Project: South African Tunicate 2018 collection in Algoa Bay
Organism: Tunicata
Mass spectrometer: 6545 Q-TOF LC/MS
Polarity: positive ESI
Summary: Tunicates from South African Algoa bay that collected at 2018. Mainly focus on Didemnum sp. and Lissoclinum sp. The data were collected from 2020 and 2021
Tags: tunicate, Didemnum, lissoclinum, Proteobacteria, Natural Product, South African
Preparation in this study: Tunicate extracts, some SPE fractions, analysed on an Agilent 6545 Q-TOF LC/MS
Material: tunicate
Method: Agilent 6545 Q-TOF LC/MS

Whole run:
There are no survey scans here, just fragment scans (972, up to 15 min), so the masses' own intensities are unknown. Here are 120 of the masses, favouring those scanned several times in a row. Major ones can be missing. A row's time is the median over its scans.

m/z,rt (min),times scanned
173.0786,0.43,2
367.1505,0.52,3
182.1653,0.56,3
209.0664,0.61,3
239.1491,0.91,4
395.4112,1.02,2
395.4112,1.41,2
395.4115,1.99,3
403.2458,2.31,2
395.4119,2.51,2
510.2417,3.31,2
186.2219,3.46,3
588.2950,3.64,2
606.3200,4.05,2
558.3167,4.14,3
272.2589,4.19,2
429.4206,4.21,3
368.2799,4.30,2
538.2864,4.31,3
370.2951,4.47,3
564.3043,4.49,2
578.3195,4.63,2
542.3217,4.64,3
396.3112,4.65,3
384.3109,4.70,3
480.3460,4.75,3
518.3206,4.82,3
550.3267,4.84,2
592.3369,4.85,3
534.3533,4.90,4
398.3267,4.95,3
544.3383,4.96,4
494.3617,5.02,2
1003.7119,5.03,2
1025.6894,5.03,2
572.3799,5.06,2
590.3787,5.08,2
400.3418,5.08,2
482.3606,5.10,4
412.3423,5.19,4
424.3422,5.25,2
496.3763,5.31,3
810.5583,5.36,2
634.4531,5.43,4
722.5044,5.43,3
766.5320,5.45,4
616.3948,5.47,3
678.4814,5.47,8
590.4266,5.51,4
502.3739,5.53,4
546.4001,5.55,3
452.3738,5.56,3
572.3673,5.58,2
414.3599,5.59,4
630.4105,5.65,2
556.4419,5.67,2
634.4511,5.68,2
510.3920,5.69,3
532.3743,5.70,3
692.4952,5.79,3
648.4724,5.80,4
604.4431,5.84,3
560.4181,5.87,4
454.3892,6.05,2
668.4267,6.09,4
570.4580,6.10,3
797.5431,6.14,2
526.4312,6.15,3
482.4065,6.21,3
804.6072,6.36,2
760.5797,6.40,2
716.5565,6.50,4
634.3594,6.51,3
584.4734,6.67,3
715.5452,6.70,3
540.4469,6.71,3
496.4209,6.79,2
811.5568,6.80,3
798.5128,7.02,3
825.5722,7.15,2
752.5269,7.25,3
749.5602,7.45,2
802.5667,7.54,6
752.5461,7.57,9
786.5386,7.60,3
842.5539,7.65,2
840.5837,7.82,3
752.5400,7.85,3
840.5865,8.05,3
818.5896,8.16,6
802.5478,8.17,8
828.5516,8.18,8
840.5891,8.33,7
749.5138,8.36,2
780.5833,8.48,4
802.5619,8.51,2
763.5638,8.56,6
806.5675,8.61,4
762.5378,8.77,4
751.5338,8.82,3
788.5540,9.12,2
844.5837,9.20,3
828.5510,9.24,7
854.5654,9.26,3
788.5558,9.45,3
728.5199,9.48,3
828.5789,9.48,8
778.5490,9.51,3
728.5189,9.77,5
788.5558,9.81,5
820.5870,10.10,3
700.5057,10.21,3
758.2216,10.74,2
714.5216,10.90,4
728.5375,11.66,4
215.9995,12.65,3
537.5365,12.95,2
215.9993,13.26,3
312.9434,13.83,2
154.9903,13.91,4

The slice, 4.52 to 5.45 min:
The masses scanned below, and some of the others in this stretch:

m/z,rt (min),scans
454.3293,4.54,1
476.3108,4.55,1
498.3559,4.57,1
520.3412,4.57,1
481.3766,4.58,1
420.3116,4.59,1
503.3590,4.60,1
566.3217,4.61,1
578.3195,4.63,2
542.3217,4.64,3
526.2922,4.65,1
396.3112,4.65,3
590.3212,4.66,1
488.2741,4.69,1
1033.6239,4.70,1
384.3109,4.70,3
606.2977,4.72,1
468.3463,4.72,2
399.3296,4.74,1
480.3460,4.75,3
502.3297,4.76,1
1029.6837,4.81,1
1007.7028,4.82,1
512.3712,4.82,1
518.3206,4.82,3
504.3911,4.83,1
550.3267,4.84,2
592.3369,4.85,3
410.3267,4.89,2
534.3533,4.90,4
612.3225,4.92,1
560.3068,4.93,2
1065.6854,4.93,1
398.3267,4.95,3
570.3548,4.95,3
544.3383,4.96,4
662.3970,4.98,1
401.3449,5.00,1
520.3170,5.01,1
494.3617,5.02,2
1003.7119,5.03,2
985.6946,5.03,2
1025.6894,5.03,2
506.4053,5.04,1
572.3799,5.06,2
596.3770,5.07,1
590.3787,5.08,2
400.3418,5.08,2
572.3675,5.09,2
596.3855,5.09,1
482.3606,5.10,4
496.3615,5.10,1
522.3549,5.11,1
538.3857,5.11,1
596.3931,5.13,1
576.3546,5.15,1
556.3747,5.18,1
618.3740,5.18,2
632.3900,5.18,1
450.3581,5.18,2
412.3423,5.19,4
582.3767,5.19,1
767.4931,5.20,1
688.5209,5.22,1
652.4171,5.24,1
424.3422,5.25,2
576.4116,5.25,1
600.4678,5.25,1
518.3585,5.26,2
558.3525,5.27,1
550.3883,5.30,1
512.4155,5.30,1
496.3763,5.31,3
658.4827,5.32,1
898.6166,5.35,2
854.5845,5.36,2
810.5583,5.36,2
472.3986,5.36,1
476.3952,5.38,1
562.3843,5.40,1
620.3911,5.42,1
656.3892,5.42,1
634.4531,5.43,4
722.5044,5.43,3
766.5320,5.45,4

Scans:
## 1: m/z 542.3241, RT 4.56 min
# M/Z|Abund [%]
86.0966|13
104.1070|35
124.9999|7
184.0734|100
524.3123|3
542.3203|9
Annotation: [M+H]+ of LPC 20:5, C28H48NO7P (rule-based lipid annotation).
Annotated peaks: 86.0966 = C5H12N+; 104.1070 = C5H14NO+; 124.9999 = C2H6O4P+; 542.3203 = precursor

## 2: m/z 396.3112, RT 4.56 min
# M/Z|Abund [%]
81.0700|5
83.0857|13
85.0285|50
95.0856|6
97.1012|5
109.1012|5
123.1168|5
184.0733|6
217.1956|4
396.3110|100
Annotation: Ion formula C23H42NO4+; adduct and structure open.
Annotated peaks: 81.0700 = C6H9+; 83.0857 = C6H11+; 85.0285 = C4H5O2+; 95.0856 = C7H11+; 97.1012 = C7H13+; 109.1012 = C8H13+; 123.1168 = C9H15+; 217.1956 = C16H25+; 396.3110 = precursor

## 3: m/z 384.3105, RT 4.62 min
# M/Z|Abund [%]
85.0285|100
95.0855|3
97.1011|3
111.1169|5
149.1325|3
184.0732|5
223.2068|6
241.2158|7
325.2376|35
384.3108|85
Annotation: acylcarnitine; CAR 15:1; C22H41NO4; [M+H]+.
Annotated peaks: 85.0285 = C4H5O2+; 111.1169 = C8H15+; 223.2068 = C15H27O+; 241.2158 = C15H29O2+; 325.2376 = C19H33O4+ (C3H9N lost); 384.3108 = precursor

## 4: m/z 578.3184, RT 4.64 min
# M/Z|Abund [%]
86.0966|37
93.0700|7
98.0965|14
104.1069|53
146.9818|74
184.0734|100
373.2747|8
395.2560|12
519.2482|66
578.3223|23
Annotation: Ion formula C29H50NNaO7P+; adduct and structure open. Class: Glycerophospholipids.
Annotated peaks: 86.0966 = C5H12N+; 93.0700 = C7H9+; 98.0965 = C6H12N+; 104.1069 = C5H14NO+; 146.9818 = C2H5NaO4P+; 373.2747 = C24H37O3+; 519.2482 = C26H41NaO7P+ (C3H9N lost); 578.3223 = precursor

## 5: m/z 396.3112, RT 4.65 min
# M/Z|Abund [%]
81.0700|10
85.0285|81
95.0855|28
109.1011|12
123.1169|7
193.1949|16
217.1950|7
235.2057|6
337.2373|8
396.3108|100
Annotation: Level 3: CAR 16:2 | C23H41NO4 | [M+H]+.
Annotated peaks: 81.0700 = C6H9+; 85.0285 = C4H5O2+; 95.0855 = C7H11+; 109.1011 = C8H13+; 123.1169 = C9H15+; 193.1949 = C14H25+; 217.1950 = C16H25+; 235.2057 = C16H27O+; 337.2373 = C20H33O4+ (C3H9N lost); 396.3108 = precursor

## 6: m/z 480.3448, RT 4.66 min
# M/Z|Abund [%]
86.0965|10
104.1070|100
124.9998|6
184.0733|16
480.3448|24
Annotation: Ion formula C24H51NO6P+; adduct and structure open.
Annotated peaks: 86.0965 = C5H12N+; 104.1070 = C5H14NO+; 124.9998 = C2H6O4P+; 480.3448 = precursor

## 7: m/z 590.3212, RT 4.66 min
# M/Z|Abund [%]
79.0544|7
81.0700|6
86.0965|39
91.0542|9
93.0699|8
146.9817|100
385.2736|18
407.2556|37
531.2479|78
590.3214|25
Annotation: Tentatively the lipid LPC 22:6 (C30H50NO7P, [M+Na]+).
Annotated peaks: 79.0544 = C6H7+; 81.0700 = C6H9+; 86.0965 = C5H12N+; 91.0542 = C7H7+; 93.0699 = C7H9+; 146.9817 = C2H5NaO4P+; 531.2479 = C27H41NaO7P+ (C3H9N lost); 590.3214 = precursor

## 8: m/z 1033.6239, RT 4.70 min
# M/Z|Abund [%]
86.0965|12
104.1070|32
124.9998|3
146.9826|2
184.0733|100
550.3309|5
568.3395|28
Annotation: Small ions: 104.1070 C5H14NO+, 86.0965 C5H12N+. Possible markers: 104.1070 (choline).

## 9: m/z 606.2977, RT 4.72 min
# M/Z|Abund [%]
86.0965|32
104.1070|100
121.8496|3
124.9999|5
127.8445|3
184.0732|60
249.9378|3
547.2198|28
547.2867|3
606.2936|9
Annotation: Comes out with scan 7, and together they fit one molecule, C30H50NO7P, as [M+Na]+ there and [M+K]+ here. Tentatively the lipid LPC 22:6 (C30H50NO7P, [M+K]+). This ion alone may not settle the call.
Annotated peaks: 86.0965 = C5H12N+; 104.1070 = C5H14NO+; 547.2198 = C27H41KO7P+ (C3H9N lost); 606.2936 = precursor

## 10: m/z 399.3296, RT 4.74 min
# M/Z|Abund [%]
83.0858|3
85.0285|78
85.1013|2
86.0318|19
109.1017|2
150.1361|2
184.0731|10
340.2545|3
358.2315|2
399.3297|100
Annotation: Tentatively the lipid CAR 16:1 (C23H44NO4, [M]+). What was isolated is the M+1 isotope of that ion.

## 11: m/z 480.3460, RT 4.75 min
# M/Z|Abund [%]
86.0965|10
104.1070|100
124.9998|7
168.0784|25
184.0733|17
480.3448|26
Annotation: Ion formula C24H51NO6P+; adduct and structure open.
Annotated peaks: 86.0965 = C5H12N+; 104.1070 = C5H14NO+; 124.9998 = C2H6O4P+; 168.0784 = C5H15NO3P+; 480.3448 = precursor

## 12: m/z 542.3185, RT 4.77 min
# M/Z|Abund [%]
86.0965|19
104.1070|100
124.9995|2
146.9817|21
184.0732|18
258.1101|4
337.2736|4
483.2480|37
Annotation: Likely formula C26H50NO7P ([M+Na]+, ion C26H50NNaO7P+). Class: Glycerophospholipids.
Annotated peaks: 86.0965 = C5H12N+; 104.1070 = C5H14NO+; 146.9817 = C2H5NaO4P+; 483.2480 = C23H41NaO7P+ (C3H9N lost)

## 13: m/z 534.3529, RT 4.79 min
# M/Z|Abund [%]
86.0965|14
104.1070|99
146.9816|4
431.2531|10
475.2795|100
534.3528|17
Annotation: Likely formula C25H54NO7P ([M+Na]+, ion C25H54NNaO7P+).
Annotated peaks: 86.0965 = C5H12N+; 104.1070 = C5H14NO+; 431.2531 = C20H41NaO6P+; 475.2795 = C22H45NaO7P+ (C3H9N lost); 534.3528 = precursor

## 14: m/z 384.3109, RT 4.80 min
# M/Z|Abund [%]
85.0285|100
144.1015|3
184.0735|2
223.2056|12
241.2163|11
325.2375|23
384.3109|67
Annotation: Level 3: CAR 15:1 | C22H41NO4 | [M+H]+.
Annotated peaks: 85.0285 = C4H5O2+; 223.2056 = C15H27O+; 241.2163 = C15H29O2+; 325.2375 = C19H33O4+ (C3H9N lost); 384.3109 = precursor

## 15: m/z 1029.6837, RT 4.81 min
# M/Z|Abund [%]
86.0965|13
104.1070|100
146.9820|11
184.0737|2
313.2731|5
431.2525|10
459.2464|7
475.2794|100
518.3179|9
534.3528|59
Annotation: Small ions: 104.1070 C5H14NO+, 86.0965 C5H12N+. Possible markers: 104.1070 (choline).

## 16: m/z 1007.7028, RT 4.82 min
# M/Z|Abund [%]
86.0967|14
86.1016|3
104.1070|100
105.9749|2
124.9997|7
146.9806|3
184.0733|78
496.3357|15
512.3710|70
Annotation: Small ions: 104.1070 C5H14NO+, 86.0967 C5H12N+. Possible markers: 104.1070 (choline).

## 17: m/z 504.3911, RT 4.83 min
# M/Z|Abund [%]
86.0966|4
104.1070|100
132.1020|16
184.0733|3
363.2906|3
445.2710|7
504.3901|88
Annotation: Small ions: 104.1070 C5H14NO+. Possible markers: 104.1070 (choline). Ranked ion formulas (unconfirmed): C27H54NO7+ 0.54.

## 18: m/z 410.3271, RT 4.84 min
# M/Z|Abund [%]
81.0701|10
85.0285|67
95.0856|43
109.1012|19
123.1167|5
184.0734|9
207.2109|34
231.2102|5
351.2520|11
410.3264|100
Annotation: acylcarnitine; CAR 17:2; C24H43NO4; [M+H]+.
Annotated peaks: 81.0701 = C6H9+; 85.0285 = C4H5O2+; 95.0856 = C7H11+; 109.1012 = C8H13+; 123.1167 = C9H15+; 207.2109 = C15H27+; 231.2102 = C17H27+; 351.2520 = C21H35O4+ (C3H9N lost); 410.3264 = precursor

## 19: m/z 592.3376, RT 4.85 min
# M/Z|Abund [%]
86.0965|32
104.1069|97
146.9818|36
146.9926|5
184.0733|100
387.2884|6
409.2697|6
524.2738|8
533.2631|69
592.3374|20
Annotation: Ion formula C30H52NNaO7P+; adduct and structure open. Class: Glycerophospholipids.
Annotated peaks: 86.0965 = C5H12N+; 104.1069 = C5H14NO+; 146.9818 = C2H5NaO4P+; 524.2738 = C25H44NNaO7P+ (C5H8 lost); 533.2631 = C27H43NaO7P+ (C3H9N lost); 592.3374 = precursor

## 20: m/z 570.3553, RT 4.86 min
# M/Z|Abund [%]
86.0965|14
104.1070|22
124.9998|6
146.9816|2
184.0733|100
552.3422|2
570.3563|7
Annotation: Ion formula C30H53NO7P+; adduct and structure open.
Annotated peaks: 86.0965 = C5H12N+; 104.1070 = C5H14NO+; 124.9998 = C2H6O4P+; 570.3563 = precursor

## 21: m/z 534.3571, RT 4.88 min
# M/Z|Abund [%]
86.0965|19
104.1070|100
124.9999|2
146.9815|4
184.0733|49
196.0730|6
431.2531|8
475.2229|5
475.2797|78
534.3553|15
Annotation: Likely formula C25H54NO7P ([M+Na]+, ion C25H54NNaO7P+).
Annotated peaks: 86.0965 = C5H12N+; 104.1070 = C5H14NO+; 431.2531 = C20H41NaO6P+; 475.2797 = C22H45NaO7P+ (C3H9N lost); 534.3553 = precursor

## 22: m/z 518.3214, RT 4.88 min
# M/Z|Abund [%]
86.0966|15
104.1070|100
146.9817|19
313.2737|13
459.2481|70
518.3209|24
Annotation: [M+Na]+ of LPC 16:0, C24H50NO7P; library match, given at the level the spectrum supports.
Annotated peaks: 86.0966 = C5H12N+; 104.1070 = C5H14NO+; 146.9817 = C2H5NaO4P+; 313.2737 = C19H37O3+; 459.2481 = C21H41NaO7P+ (C3H9N lost); 518.3209 = precursor

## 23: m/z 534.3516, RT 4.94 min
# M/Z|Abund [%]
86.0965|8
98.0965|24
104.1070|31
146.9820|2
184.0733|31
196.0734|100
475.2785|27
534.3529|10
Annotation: Likely the lipid LPC 19:2 (C27H52NO7P, [M+H]+).
Annotated peaks: 86.0965 = C5H12N+; 98.0965 = C6H12N+; 104.1070 = C5H14NO+; 196.0734 = C6H15NO4P+; 475.2785 = C24H44O7P+ (C3H9N lost); 534.3529 = precursor

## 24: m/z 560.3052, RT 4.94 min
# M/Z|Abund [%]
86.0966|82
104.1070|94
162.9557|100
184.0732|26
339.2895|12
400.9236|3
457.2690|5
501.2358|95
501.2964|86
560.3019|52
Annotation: Small ions: 104.1070 C5H14NO+, 86.0966 C5H12N+. Possible markers: 104.1070 (choline).

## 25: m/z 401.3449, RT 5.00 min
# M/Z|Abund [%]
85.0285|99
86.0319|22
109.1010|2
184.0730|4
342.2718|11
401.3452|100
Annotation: Ion formula C23H46NO4+; adduct and structure open. What was isolated is the M+1 isotope of that ion.

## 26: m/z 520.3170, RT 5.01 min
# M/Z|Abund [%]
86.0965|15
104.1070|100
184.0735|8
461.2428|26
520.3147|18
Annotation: Likely the lipid LPC O-16:0 (C24H52NO6P, [M+K]+). This ion alone may not settle the call.
Annotated peaks: 86.0965 = C5H12N+; 104.1070 = C5H14NO+; 461.2428 = C21H43KO6P+ (C3H9N lost); 520.3147 = precursor

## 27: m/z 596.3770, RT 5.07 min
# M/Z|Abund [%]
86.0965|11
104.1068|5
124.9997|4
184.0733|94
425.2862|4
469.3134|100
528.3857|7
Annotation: Small ions: 86.0965 C5H12N+. Ranked ion formulas (unconfirmed): C30H55NNaO9+ 0.09.

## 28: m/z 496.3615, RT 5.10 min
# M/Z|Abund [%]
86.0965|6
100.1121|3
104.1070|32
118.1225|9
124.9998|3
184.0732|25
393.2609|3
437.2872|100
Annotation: Precursor loses C3H9N to 437.2872. Small ions: 118.1225 C6H16NO+, 104.1070 C5H14NO+, 86.0965 C5H12N+. Possible markers: 104.1070 (choline). Ranked ion formulas (unconfirmed): C26H51NNaO6+ 0.15.

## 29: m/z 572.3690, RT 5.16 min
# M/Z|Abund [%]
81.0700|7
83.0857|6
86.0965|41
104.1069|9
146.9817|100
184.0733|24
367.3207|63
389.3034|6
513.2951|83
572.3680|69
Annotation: Likely formula C28H56NO7P ([M+Na]+, ion C28H56NNaO7P+).
Annotated peaks: 81.0700 = C6H9+; 83.0857 = C6H11+; 86.0965 = C5H12N+; 104.1069 = C5H14NO+; 146.9817 = C2H5NaO4P+; 513.2951 = C25H47NaO7P+ (C3H9N lost); 572.3680 = precursor

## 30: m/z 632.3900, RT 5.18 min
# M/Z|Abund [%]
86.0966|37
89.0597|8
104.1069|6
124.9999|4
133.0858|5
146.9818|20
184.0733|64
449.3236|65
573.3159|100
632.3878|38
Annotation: Tentatively the lipid PC 24:3;O (C32H58NO9P, [M+H]+). A better scan would help confirm this.
Annotated peaks: 86.0966 = C5H12N+; 104.1069 = C5H14NO+; 124.9999 = C2H6O4P+; 449.3236 = C27H45O5+; 573.3159 = C29H50O9P+ (C3H9N lost); 632.3878 = precursor

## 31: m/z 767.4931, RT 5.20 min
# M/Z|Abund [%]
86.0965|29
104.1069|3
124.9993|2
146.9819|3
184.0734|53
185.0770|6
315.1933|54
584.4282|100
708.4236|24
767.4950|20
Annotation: Tentatively the lipid SM 36:7;O5 (C41H71N2O9P, [M+H]+).
Annotated peaks: 86.0965 = C5H12N+; 708.4236 = C38H63NO9P+ (C3H9N lost); 767.4950 = precursor

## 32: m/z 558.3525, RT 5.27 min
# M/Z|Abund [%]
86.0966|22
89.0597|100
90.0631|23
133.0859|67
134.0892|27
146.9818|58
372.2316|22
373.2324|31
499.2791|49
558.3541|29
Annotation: Likely the lipid LPC 19:1 (C27H54NO7P, [M+Na]+). This ion alone may not settle the call.
Annotated peaks: 86.0966 = C5H12N+; 146.9818 = C2H5NaO4P+; 372.2316 = C19H35NO4P+; 373.2324 = C16H38O7P+; 499.2791 = C24H45NaO7P+ (C3H9N lost); 558.3541 = precursor

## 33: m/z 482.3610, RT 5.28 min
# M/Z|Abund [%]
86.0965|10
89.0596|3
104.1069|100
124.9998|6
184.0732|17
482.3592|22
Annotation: Likely the lipid LPC O-16:0 (C24H52NO6P, [M+H]+).
Annotated peaks: 86.0965 = C5H12N+; 104.1069 = C5H14NO+; 124.9998 = C2H6O4P+; 482.3592 = precursor

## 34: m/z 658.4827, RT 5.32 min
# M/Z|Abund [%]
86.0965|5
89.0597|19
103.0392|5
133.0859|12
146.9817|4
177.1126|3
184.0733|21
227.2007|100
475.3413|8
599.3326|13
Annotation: Small ions: 103.0392 C4H7O3+, 89.0597 C4H9O2+. Possible markers: 89.0597 (polyethylene glycol unit).

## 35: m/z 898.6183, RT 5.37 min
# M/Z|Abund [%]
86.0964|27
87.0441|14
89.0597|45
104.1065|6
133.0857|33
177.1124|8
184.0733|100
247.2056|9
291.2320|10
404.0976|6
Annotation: Small ions: 104.1065 C5H14NO+, 89.0597 C4H9O2+, 87.0441 C4H7O2+, 86.0964 C5H12N+. Possible markers: 89.0597 (polyethylene glycol unit).

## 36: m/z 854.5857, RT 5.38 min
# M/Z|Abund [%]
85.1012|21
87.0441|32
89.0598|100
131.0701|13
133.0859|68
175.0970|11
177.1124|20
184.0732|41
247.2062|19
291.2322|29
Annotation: Small ions: 89.0598 C4H9O2+, 87.0441 C4H7O2+, 85.1012 C6H13+. Possible markers: 89.0598 (polyethylene glycol unit).

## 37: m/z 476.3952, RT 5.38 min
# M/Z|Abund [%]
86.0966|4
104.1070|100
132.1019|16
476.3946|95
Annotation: Small ions: 104.1070 C5H14NO+. Possible markers: 104.1070 (choline). Ranked ion formulas (unconfirmed): C26H54NO6+ 0.83.

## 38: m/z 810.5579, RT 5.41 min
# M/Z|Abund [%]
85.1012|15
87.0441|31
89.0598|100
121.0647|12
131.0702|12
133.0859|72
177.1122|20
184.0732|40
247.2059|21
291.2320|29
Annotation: Small ions: 89.0598 C4H9O2+, 87.0441 C4H7O2+, 85.1012 C6H13+. Possible markers: 89.0598 (polyethylene glycol unit).

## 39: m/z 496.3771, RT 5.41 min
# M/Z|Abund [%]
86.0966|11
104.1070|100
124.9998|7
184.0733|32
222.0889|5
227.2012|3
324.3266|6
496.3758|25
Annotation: Likely the lipid LPC O-17:0 (C25H54NO6P, [M+H]+).
Annotated peaks: 86.0966 = C5H12N+; 104.1070 = C5H14NO+; 124.9998 = C2H6O4P+; 222.0889 = C8H17NO4P+; 324.3266 = C21H42NO+; 496.3758 = precursor

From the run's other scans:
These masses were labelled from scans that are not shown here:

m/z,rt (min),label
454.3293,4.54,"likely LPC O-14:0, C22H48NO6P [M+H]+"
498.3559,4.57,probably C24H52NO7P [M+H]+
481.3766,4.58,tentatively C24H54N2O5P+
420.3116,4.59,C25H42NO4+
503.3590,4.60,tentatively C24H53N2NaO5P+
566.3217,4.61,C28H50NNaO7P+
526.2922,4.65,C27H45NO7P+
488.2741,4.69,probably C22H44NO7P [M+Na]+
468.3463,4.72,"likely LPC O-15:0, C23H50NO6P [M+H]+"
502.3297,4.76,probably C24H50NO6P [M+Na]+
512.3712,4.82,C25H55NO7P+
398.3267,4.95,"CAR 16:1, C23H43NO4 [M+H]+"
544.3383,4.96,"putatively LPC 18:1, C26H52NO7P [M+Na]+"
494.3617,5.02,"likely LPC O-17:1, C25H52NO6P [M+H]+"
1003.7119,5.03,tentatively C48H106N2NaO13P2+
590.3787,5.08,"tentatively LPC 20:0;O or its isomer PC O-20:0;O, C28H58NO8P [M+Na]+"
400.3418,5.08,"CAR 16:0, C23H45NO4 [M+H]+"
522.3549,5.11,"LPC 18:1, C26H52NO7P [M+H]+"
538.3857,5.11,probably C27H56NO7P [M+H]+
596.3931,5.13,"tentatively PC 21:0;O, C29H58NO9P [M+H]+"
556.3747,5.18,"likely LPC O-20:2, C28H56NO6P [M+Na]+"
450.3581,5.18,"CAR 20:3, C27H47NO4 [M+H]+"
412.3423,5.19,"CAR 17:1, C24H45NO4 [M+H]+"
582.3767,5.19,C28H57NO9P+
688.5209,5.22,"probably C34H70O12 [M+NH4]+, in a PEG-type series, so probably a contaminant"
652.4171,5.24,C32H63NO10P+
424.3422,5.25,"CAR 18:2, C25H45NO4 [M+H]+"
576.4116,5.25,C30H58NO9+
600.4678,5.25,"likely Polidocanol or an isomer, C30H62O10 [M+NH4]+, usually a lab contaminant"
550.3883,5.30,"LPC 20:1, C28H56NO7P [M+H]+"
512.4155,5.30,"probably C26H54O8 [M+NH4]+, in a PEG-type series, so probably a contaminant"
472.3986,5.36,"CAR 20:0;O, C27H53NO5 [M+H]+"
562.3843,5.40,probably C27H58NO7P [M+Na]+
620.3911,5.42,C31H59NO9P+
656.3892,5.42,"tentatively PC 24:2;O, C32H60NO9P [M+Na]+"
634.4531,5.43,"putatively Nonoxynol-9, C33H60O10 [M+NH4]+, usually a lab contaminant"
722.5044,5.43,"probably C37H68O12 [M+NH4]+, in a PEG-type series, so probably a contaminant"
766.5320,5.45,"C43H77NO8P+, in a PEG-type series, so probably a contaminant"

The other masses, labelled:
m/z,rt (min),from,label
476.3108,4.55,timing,probably [M+Na]+ of the molecule that gives 454.3293 (likely LPC O-14:0)
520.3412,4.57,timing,probably [M+Na]+ of the molecule that gives 498.3559 (C24H52NO7P)
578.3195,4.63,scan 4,C29H50NNaO7P+
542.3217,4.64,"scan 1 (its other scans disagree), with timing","LPC 20:5, C28H48NO7P [M+H]+, though it may just be [M+2Na-H]+ of the molecule that gives 498.3559 (C24H52NO7P)"
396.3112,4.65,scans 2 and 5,"CAR 16:2, C23H41NO4 [M+H]+"
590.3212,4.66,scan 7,"tentatively LPC 22:6, C30H50NO7P [M+Na]+"
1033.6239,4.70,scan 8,unknown
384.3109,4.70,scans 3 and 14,"CAR 15:1, C22H41NO4 [M+H]+"
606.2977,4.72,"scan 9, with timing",probably [M+K]+ of the molecule that gives 590.3212 (tentatively LPC 22:6)
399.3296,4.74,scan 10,perhaps an isotope peak of C23H44NO4+
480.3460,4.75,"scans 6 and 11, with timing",probably [M+H]+ of the molecule that gives 502.3297 (C24H50NO6P)
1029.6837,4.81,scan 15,unknown
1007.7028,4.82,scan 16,unknown
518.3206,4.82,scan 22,"putatively LPC 16:0, C24H50NO7P [M+Na]+"
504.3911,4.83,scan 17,unknown
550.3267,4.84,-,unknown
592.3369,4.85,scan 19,C30H52NNaO7P+
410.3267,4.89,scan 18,"CAR 17:2, C24H43NO4 [M+H]+"
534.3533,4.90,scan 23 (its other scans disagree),"likely LPC 19:2, C27H52NO7P [M+H]+"
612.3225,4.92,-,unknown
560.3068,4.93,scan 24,unknown
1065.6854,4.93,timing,probably [2M+Na]+ of the molecule that gives 544.3383 (putatively LPC 18:1)
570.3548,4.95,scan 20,C30H53NO7P+
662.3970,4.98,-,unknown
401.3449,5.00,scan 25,perhaps an isotope peak of C23H46NO4+
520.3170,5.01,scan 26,"likely LPC O-16:0, C24H52NO6P [M+K]+"
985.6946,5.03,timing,probably [2M+Na]+ of the molecule that gives 482.3606 (likely LPC O-16:0)
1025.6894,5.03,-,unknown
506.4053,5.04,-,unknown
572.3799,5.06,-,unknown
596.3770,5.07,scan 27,unknown
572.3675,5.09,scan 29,probably C28H56NO7P [M+Na]+
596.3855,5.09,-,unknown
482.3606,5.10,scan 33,"likely LPC O-16:0, C24H52NO6P [M+H]+"
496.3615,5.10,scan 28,unknown
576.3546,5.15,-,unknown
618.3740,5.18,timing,probably [M+Na]+ of the molecule that gives 596.3931 (tentatively PC 21:0;O)
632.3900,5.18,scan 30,"tentatively PC 24:3;O, C32H58NO9P [M+H]+"
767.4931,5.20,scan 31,"tentatively SM 36:7;O5, C41H71N2O9P [M+H]+"
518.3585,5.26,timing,probably [M+Na]+ of the molecule that gives 496.3763 (likely LPC O-17:0)
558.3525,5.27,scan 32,"likely LPC 19:1, C27H54NO7P [M+Na]+"
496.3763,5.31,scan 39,"likely LPC O-17:0, C25H54NO6P [M+H]+"
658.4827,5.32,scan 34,unknown
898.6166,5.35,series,"probably a PEG-type polymer or detergent, in a series 44.026 Da apart in neutral mass"
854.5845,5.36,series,"probably a PEG-type polymer or detergent, in a series 44.026 Da apart in neutral mass"
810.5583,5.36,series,"probably a PEG-type polymer or detergent, in a series 44.026 Da apart in neutral mass"
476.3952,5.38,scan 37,unknown

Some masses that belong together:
- At 4.54 min, 2 masses probably come from one molecule, likely LPC O-14:0 (C22H48NO6P): 454.3293 [M+H]+ and 476.3108 [M+Na]+.
- At 4.57 min, 2 masses probably come from one molecule, C24H52NO7P: 498.3559 [M+H]+ and 520.3412 [M+Na]+.
- At 4.66 min, 2 masses probably come from one molecule, tentatively LPC 22:6 (C30H50NO7P): 590.3212 [M+Na]+ and 606.2977 [M+K]+.
- At 4.76 min, 2 masses probably come from one molecule, C24H50NO6P: 502.3297 [M+Na]+ and 480.3460 [M+H]+.
- At 4.96 min, 2 masses probably come from one molecule, putatively LPC 18:1 (C26H52NO7P): 544.3383 [M+Na]+ and 1065.6854 [2M+Na]+.
- At 5.10 min, 2 masses probably come from one molecule, likely LPC O-16:0 (C24H52NO6P): 482.3606 [M+H]+ and 985.6946 [2M+Na]+.
- At 5.13 min, 2 masses probably come from one molecule, tentatively PC 21:0;O (C29H58NO9P): 596.3931 [M+H]+ and 618.3740 [M+Na]+.
- At 5.31 min, 2 masses probably come from one molecule, likely LPC O-17:0 (C25H54NO6P): 496.3763 [M+H]+ and 518.3585 [M+Na]+.